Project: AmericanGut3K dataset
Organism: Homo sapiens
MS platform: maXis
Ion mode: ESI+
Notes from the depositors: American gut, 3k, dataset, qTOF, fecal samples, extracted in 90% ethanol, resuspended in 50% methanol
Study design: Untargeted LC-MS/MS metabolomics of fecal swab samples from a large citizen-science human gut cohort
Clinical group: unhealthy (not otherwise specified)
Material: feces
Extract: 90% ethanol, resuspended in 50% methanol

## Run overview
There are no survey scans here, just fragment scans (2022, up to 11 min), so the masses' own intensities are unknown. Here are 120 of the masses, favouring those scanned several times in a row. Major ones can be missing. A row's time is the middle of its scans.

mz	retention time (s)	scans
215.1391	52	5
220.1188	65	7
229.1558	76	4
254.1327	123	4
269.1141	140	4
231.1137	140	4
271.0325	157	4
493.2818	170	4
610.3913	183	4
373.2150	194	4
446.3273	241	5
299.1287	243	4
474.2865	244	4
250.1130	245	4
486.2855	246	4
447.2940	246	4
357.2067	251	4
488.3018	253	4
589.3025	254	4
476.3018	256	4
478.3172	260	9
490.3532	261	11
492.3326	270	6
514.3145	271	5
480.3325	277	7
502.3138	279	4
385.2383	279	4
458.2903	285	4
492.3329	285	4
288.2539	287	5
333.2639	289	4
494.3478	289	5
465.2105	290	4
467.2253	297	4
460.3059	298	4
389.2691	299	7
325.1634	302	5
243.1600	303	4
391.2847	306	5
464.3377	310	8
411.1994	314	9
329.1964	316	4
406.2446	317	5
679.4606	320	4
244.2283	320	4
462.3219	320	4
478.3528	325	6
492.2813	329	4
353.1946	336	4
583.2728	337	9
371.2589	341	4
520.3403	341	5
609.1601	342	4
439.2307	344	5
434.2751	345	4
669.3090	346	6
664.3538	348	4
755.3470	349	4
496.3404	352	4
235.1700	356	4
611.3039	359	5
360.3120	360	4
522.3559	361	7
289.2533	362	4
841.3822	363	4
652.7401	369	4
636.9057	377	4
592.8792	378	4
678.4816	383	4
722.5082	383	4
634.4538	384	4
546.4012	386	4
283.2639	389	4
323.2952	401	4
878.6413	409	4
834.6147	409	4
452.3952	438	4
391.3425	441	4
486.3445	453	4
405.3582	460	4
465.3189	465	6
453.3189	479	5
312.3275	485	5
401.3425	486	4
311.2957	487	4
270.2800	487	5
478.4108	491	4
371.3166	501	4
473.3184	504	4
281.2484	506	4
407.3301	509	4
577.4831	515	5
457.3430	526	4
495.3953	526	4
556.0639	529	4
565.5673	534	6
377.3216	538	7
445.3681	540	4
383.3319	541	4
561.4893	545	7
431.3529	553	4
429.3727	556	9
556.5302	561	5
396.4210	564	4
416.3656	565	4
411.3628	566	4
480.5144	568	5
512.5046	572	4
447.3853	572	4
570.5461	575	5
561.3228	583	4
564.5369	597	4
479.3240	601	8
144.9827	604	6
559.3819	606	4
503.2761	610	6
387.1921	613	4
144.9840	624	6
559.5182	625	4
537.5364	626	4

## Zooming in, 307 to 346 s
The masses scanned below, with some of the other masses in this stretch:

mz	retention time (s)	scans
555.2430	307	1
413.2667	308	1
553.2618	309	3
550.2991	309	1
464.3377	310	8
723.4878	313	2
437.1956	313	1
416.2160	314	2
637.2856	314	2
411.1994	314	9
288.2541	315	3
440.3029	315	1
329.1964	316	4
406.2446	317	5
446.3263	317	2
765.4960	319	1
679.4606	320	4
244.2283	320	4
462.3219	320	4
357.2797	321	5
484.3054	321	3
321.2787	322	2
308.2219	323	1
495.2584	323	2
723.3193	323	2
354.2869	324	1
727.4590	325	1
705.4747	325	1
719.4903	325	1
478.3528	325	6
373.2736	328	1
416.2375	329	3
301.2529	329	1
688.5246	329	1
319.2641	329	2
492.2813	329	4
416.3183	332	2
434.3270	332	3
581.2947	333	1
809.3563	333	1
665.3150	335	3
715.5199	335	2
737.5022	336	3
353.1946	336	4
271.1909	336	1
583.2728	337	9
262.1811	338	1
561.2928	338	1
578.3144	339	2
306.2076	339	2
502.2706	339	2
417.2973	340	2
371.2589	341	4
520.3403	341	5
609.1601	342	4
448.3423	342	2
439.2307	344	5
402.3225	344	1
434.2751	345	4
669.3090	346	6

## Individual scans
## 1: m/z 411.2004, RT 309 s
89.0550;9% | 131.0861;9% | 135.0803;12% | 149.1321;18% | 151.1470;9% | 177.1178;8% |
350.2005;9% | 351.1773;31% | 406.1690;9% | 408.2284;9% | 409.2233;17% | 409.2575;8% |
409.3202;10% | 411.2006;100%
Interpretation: Tentative composition C19H32NaO8+. This scan alone may not settle the call.

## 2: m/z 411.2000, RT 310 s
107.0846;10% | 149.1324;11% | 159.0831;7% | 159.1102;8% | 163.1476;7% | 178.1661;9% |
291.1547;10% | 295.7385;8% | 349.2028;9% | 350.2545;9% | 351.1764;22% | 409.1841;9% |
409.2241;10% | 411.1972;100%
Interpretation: No confident formula. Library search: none.

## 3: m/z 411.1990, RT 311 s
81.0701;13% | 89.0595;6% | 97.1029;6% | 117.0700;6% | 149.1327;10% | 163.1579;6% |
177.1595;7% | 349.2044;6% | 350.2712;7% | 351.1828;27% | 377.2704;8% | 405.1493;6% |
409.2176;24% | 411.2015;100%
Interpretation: Peaks explained: 351.1828 C19H27O6+, 149.1327 C11H17+, 81.0701 C6H9+. Tentative composition C19H32NaO8+.

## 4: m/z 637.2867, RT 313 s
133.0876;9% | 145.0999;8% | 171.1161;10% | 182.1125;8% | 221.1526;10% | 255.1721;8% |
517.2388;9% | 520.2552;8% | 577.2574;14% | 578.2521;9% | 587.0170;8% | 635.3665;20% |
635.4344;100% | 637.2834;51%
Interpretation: Tentative composition C30H46NaO13+. This scan alone may not settle the call. Much of the strong signal is not assigned to this ion.

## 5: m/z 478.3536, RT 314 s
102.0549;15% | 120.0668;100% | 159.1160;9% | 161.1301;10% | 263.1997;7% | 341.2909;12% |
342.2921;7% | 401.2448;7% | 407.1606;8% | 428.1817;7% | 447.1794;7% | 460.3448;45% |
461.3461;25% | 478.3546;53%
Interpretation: Neutral losses: H2O to 460.3448. Likely formula C28H47NO5 ([M+H]+, ion C28H48NO5+). Estimated probability 0.85. Likely class: Steroids and steroid derivatives.
Candidates for C28H47NO5 [M+H]+, with the chance of each:
threoninolithocholic acid, CC(O)C(NC(=O)CCC(C)C1CCC2C3CCC4CC(O)CCC4(C)C3CCC12C)C(=O)O (38%)
none of these (62%)

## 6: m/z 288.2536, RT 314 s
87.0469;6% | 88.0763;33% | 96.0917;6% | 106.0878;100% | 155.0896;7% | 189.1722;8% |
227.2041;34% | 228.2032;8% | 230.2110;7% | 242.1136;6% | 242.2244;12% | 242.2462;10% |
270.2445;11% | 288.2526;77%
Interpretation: Neutral losses: H2O to 270.2445. Fragments with one fitting formula: 106.0878 C4H12NO2+, 88.0763 C4H10NO+. No confident formula. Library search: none.

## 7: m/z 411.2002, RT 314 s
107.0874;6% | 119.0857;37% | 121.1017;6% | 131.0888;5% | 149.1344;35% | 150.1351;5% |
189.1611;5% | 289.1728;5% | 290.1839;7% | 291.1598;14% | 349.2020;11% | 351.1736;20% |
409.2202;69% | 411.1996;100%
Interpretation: Tentative composition C19H32NaO8+. This scan alone may not settle the call.

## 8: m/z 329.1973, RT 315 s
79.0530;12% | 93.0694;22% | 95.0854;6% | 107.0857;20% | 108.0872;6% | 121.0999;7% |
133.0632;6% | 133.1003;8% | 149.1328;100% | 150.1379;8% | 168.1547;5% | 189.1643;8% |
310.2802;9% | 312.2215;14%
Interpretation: Likely formula C17H28O6 ([M+H]+, ion C17H29O6+). This scan alone may not settle the call. Estimated probability 0.87.

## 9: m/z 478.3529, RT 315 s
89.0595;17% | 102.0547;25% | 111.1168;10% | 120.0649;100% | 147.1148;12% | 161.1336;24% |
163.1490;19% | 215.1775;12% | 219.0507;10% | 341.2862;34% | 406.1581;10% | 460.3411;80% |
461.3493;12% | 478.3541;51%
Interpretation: Ion formula C28H48NO5+; adduct and structure open. This scan alone may not settle the call.

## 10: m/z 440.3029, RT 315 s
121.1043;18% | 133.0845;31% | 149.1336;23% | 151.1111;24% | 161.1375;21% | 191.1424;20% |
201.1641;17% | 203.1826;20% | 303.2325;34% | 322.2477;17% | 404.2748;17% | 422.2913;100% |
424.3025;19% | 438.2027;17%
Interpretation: Fragments with one fitting formula: 149.1336 C11H17+. No confident formula. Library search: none.

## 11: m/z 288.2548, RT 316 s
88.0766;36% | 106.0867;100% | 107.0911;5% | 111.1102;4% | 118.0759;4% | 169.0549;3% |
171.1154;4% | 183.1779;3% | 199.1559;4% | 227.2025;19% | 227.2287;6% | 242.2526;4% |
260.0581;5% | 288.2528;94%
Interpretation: [M+H]+ of C16H33NO3; a weak lead is CCCCCCCCCCCCCNC(CO)C(=O)O or something close to it. This scan alone may not settle the call. Estimated probability 0.63.
Candidates for C16H33NO3 [M+H]+, with the chance of each:
CCCCCCCCCCCCCNC(CO)C(=O)O (8%)
2-(dodecylamino)-4-hydroxybutanoic acid, CCCCCCCCCCCCNC(CCO)C(=O)O (5%)
none of these (87%)

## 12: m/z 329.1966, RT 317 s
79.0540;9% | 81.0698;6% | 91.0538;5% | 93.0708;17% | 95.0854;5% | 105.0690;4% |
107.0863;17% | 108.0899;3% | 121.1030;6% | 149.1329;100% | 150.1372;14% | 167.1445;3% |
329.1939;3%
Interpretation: Neutral losses: C6H12O6 to 149.1329. Likely formula C17H28O6 ([M+H]+, ion C17H29O6+). Estimated probability 0.88. Likely class: Carboxylic acids and derivatives.

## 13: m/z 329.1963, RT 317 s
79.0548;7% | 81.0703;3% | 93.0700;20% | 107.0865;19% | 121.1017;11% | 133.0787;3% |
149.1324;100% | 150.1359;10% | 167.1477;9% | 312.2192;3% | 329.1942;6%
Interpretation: Neutral losses: C6H12O6 to 149.1324. Assigned product ions: 149.1324 C11H17+, 121.1017 C9H13+, 107.0865 C8H11+, 93.0700 C7H9+. Likely formula C17H28O6 ([M+H]+, ion C17H29O6+). Estimated probability 0.87. Likely class: Carboxylic acids and derivatives.

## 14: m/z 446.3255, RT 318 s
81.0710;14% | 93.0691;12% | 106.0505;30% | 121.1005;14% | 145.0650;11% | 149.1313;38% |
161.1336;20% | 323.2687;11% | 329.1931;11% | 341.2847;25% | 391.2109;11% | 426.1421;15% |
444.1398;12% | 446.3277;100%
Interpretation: Tentative composition C27H44NO4+.

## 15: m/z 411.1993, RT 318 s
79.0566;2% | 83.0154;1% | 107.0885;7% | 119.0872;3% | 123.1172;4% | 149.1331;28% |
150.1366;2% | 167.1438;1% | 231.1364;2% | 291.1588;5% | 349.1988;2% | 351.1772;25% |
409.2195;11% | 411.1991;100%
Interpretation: Tentative composition C19H32NaO8+. This scan alone may not settle the call.

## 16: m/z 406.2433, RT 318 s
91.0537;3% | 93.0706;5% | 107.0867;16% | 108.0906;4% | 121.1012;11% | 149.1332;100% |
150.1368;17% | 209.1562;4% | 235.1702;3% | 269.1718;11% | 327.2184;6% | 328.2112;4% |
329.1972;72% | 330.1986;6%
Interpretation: Likely formula C19H32O8 ([M+NH4]+, ion C19H36NO8+). Estimated probability 0.96. Likely class: Carboxylic acids and derivatives.

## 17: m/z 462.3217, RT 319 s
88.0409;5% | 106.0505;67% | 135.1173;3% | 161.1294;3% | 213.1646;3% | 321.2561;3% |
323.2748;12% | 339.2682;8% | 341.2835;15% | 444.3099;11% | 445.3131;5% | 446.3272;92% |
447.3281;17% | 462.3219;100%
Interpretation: Ion formula C27H44NO5+; adduct and structure open.

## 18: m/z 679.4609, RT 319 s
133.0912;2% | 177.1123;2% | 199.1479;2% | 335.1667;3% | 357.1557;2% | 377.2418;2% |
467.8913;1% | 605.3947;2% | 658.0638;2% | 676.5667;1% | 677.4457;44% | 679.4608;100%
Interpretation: Tentative composition C33H68NaO12+. This ion alone may not settle the call.

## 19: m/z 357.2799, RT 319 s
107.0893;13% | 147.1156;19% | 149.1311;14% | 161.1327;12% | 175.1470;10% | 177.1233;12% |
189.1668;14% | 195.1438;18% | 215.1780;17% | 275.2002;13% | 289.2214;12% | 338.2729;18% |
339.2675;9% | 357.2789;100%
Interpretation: Ion formula C24H37O2+; adduct and structure open.

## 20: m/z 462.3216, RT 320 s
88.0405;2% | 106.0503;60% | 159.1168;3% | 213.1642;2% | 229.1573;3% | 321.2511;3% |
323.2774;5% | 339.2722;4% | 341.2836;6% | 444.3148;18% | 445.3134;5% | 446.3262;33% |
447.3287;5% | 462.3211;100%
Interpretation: Ion formula C27H44NO5+; adduct and structure open. Estimated probability 1.00.

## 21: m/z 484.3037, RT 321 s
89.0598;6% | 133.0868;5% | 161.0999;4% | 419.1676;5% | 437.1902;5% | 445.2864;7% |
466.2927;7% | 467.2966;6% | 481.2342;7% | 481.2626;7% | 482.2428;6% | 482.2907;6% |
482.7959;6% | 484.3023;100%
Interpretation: Ion formula C27H43NNaO5+; adduct and structure open. This ion alone may not settle the call.

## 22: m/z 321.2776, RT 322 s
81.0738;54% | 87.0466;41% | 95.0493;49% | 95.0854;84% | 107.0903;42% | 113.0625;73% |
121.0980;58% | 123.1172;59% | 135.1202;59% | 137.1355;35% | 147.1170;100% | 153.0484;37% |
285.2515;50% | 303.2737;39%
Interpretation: Fragments with one fitting formula: 147.1170 C11H15+, 123.1172 C9H15+, 95.0854 C7H11+. No confident formula. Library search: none.

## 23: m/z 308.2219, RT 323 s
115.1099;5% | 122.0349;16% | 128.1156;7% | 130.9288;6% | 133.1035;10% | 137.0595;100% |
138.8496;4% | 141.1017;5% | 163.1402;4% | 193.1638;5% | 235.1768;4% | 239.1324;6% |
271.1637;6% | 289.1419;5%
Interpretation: Ion formula C18H30NO3+; adduct and structure open. Estimated probability 0.95.

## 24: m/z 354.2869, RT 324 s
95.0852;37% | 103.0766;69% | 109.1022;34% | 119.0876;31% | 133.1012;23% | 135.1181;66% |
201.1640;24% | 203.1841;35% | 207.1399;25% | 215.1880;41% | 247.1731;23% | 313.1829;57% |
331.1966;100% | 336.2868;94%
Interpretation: Tentative composition C17H40NO6+. This scan alone may not settle the call. Much of the strong signal is not assigned to this ion.

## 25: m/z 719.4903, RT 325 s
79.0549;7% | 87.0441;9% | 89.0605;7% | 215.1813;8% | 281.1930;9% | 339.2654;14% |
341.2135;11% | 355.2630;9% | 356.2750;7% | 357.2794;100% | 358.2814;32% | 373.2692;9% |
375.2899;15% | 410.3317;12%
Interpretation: Fragments with one fitting formula: 89.0605 C4H9O2+, 87.0441 C4H7O2+, 79.0549 C6H7+. No confident formula. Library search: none.

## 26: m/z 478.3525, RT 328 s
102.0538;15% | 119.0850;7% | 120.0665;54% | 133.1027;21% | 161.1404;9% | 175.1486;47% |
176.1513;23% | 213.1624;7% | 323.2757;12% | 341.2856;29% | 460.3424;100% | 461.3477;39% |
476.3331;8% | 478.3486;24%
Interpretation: [M+H]+ of C28H47NO5; a weak lead is threoninolithocholic acid, CC(O)C(NC(=O)CCC(C)C1CCC2C3CCC4CC(O)CCC4(C)C3CCC12C)C(=O)O or something close to it. Estimated probability 0.52.
Candidates for C28H47NO5 [M+H]+, with the chance of each:
threoninolithocholic acid, CC(O)C(NC(=O)CCC(C)C1CCC2C3CCC4CC(O)CCC4(C)C3CCC12C)C(=O)O (35%)
none of these (65%)

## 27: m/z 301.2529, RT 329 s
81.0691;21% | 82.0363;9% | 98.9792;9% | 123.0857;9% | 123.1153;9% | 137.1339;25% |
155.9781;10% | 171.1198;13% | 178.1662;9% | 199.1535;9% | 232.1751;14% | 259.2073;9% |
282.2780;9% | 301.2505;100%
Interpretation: Neutral losses: C3H6 to 259.2073. Fragments with one fitting formula: 137.1339 C10H17+. No confident formula. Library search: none.

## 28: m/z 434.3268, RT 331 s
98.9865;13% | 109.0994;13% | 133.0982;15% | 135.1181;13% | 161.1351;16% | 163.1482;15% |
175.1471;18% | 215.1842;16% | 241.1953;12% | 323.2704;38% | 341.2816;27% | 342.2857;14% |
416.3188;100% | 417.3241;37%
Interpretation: Neutral losses: H2O to 416.3188. Likely Glycolithocholic acid, CC(CCC(=O)NCC(=O)O)C1CCC2C3CCC4CC(O)CCC4(C)C3CCC12C or a close isomer (C26H43NO4, [M+H]+).

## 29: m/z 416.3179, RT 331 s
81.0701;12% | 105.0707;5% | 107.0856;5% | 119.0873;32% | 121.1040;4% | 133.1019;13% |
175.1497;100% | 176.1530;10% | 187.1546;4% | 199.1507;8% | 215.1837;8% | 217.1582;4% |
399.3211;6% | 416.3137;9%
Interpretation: Comes out with scan 28, and together they fit one molecule, C26H43NO4, as [M+H]+ there and [M+H-H2O]+ here. So this ion is probably C26H42NO3+.

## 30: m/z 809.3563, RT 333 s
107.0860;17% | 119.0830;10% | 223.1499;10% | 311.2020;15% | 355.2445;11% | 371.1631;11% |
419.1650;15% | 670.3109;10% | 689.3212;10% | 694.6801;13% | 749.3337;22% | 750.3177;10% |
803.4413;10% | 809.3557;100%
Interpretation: Assigned ions: 355.2445 C27H31+, 311.2020 C21H27O2+, 223.1499 C17H19+, 107.0860 C8H11+. Tentative composition C38H58NaO17+.

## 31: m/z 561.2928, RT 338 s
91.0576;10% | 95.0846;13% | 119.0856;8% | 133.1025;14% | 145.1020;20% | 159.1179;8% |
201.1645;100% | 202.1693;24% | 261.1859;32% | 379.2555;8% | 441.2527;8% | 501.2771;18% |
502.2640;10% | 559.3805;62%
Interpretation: Neutral losses: C2H4O2 to 501.2771. Fragments with one fitting formula: 159.1179 C12H15+, 145.1020 C11H13+, 119.0856 C9H11+. No confident formula. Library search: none.

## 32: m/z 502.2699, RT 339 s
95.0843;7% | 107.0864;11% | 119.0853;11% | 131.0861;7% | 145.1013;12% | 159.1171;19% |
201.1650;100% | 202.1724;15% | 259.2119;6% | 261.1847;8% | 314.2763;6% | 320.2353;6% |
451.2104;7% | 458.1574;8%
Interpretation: Fragments with one fitting formula: 159.1171 C12H15+, 145.1013 C11H13+, 131.0861 C10H11+, 107.0864 C8H11+. No confident formula. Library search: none.

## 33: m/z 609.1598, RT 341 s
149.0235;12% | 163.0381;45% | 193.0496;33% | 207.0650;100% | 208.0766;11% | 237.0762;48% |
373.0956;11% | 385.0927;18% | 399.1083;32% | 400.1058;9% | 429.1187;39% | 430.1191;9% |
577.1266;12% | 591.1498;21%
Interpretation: Likely formula C31H28O13 ([M+H]+, ion C31H29O13+). Estimated probability 0.94.

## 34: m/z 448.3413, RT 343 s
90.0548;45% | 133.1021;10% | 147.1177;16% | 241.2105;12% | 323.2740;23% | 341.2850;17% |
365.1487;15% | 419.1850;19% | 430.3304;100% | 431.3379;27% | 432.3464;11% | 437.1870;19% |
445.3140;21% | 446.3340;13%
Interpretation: Ion formula C27H46NO4+; adduct and structure open. This scan alone may not settle the call.

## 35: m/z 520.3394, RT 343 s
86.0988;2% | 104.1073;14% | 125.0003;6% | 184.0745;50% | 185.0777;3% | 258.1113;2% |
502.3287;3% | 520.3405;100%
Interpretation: Assigned ions: 502.3287 C26H49NO6P+, 258.1113 C8H21NO6P+, 184.0745 C5H15NO4P+, 125.0003 C2H6O4P+, 104.1073 C5H14NO+. Level 3: LPC 18:2 | C26H50NO7P | [M+H]+. Double-bond position and branching are not determined.

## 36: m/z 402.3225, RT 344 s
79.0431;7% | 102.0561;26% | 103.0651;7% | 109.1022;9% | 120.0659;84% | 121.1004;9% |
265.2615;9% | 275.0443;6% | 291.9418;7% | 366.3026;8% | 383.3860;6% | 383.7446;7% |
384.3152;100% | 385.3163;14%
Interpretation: Fragments: 384.3152 C22H42NO4+, 120.0659 C4H10NO3+, 109.1022 C8H13+, 102.0561 C4H8NO2+. Likely formula C22H43NO5 ([M+H]+, ion C22H44NO5+). Estimated probability 0.92.

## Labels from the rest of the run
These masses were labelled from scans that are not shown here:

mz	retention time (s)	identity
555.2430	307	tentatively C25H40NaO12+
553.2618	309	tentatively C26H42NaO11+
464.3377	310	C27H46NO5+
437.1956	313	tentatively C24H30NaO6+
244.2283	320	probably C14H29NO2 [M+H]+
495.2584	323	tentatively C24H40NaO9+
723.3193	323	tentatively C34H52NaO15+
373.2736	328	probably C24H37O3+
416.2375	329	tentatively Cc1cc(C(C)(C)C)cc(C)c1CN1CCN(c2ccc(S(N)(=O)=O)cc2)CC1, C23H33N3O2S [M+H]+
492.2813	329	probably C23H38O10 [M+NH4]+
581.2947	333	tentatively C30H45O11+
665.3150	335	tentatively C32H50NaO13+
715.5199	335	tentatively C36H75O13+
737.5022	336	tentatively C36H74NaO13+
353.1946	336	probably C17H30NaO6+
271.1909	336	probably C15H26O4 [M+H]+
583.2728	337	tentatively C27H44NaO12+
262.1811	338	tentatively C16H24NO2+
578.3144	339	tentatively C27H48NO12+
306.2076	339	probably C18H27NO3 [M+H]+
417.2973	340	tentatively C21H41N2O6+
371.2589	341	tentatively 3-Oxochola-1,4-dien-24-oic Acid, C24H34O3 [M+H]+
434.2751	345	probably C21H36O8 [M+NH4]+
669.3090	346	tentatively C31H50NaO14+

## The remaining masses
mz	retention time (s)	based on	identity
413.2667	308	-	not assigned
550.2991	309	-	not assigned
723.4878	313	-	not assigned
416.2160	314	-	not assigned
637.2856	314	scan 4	tentatively C30H46NaO13+ (the spectrum may be mixed)
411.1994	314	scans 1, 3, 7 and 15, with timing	probably [M+Na]+ of the molecule that gives 406.2446 (C19H32O8)
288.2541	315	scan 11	tentatively CCCCCCCCCCCCCNC(CO)C(=O)O or an isomer, C16H33NO3 [M+H]+
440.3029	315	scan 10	not assigned
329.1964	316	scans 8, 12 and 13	probably C17H28O6 [M+H]+
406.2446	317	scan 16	probably C19H32O8 [M+NH4]+
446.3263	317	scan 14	tentatively C27H44NO4+
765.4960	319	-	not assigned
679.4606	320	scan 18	tentatively C33H68NaO12+
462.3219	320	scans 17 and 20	probably C27H44NO5+
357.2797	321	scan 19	probably C24H37O2+
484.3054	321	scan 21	probably C27H43NNaO5+
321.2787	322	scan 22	not assigned
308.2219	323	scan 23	C18H30NO3+
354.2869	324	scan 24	tentatively C17H40NO6+ (the spectrum may be mixed)
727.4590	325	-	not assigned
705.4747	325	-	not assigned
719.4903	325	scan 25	not assigned
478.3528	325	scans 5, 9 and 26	tentatively threoninolithocholic acid or an isomer, C28H47NO5 [M+H]+
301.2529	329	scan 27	not assigned
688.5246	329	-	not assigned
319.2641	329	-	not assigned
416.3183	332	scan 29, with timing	probably [M+H-H2O]+ of the molecule that gives 434.3270 (likely Glycolithocholic acid or an isomer)
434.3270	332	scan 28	likely Glycolithocholic acid or an isomer, C26H43NO4 [M+H]+
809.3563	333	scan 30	tentatively C38H58NaO17+
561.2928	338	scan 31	not assigned
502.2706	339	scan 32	not assigned
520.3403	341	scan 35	LPC 18:2, C26H50NO7P [M+H]+
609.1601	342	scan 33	probably C31H28O13 [M+H]+
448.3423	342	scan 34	probably C27H46NO4+
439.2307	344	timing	probably [M+Na]+ of the molecule that gives 434.2751 (C21H36O8)
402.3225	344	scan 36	probably C22H43NO5 [M+H]+

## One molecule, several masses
- At 317 s, 2 masses probably come from one molecule, C19H32O8: 406.2446 [M+NH4]+ and 411.1994 [M+Na]+.
- At 332 s, 2 masses probably come from one molecule, likely Glycolithocholic acid or an isomer (C26H43NO4): 434.3270 [M+H]+ and 416.3183 [M+H-H2O]+.
- At 345 s, 2 masses probably come from one molecule, C21H36O8: 434.2751 [M+NH4]+ and 439.2307 [M+Na]+.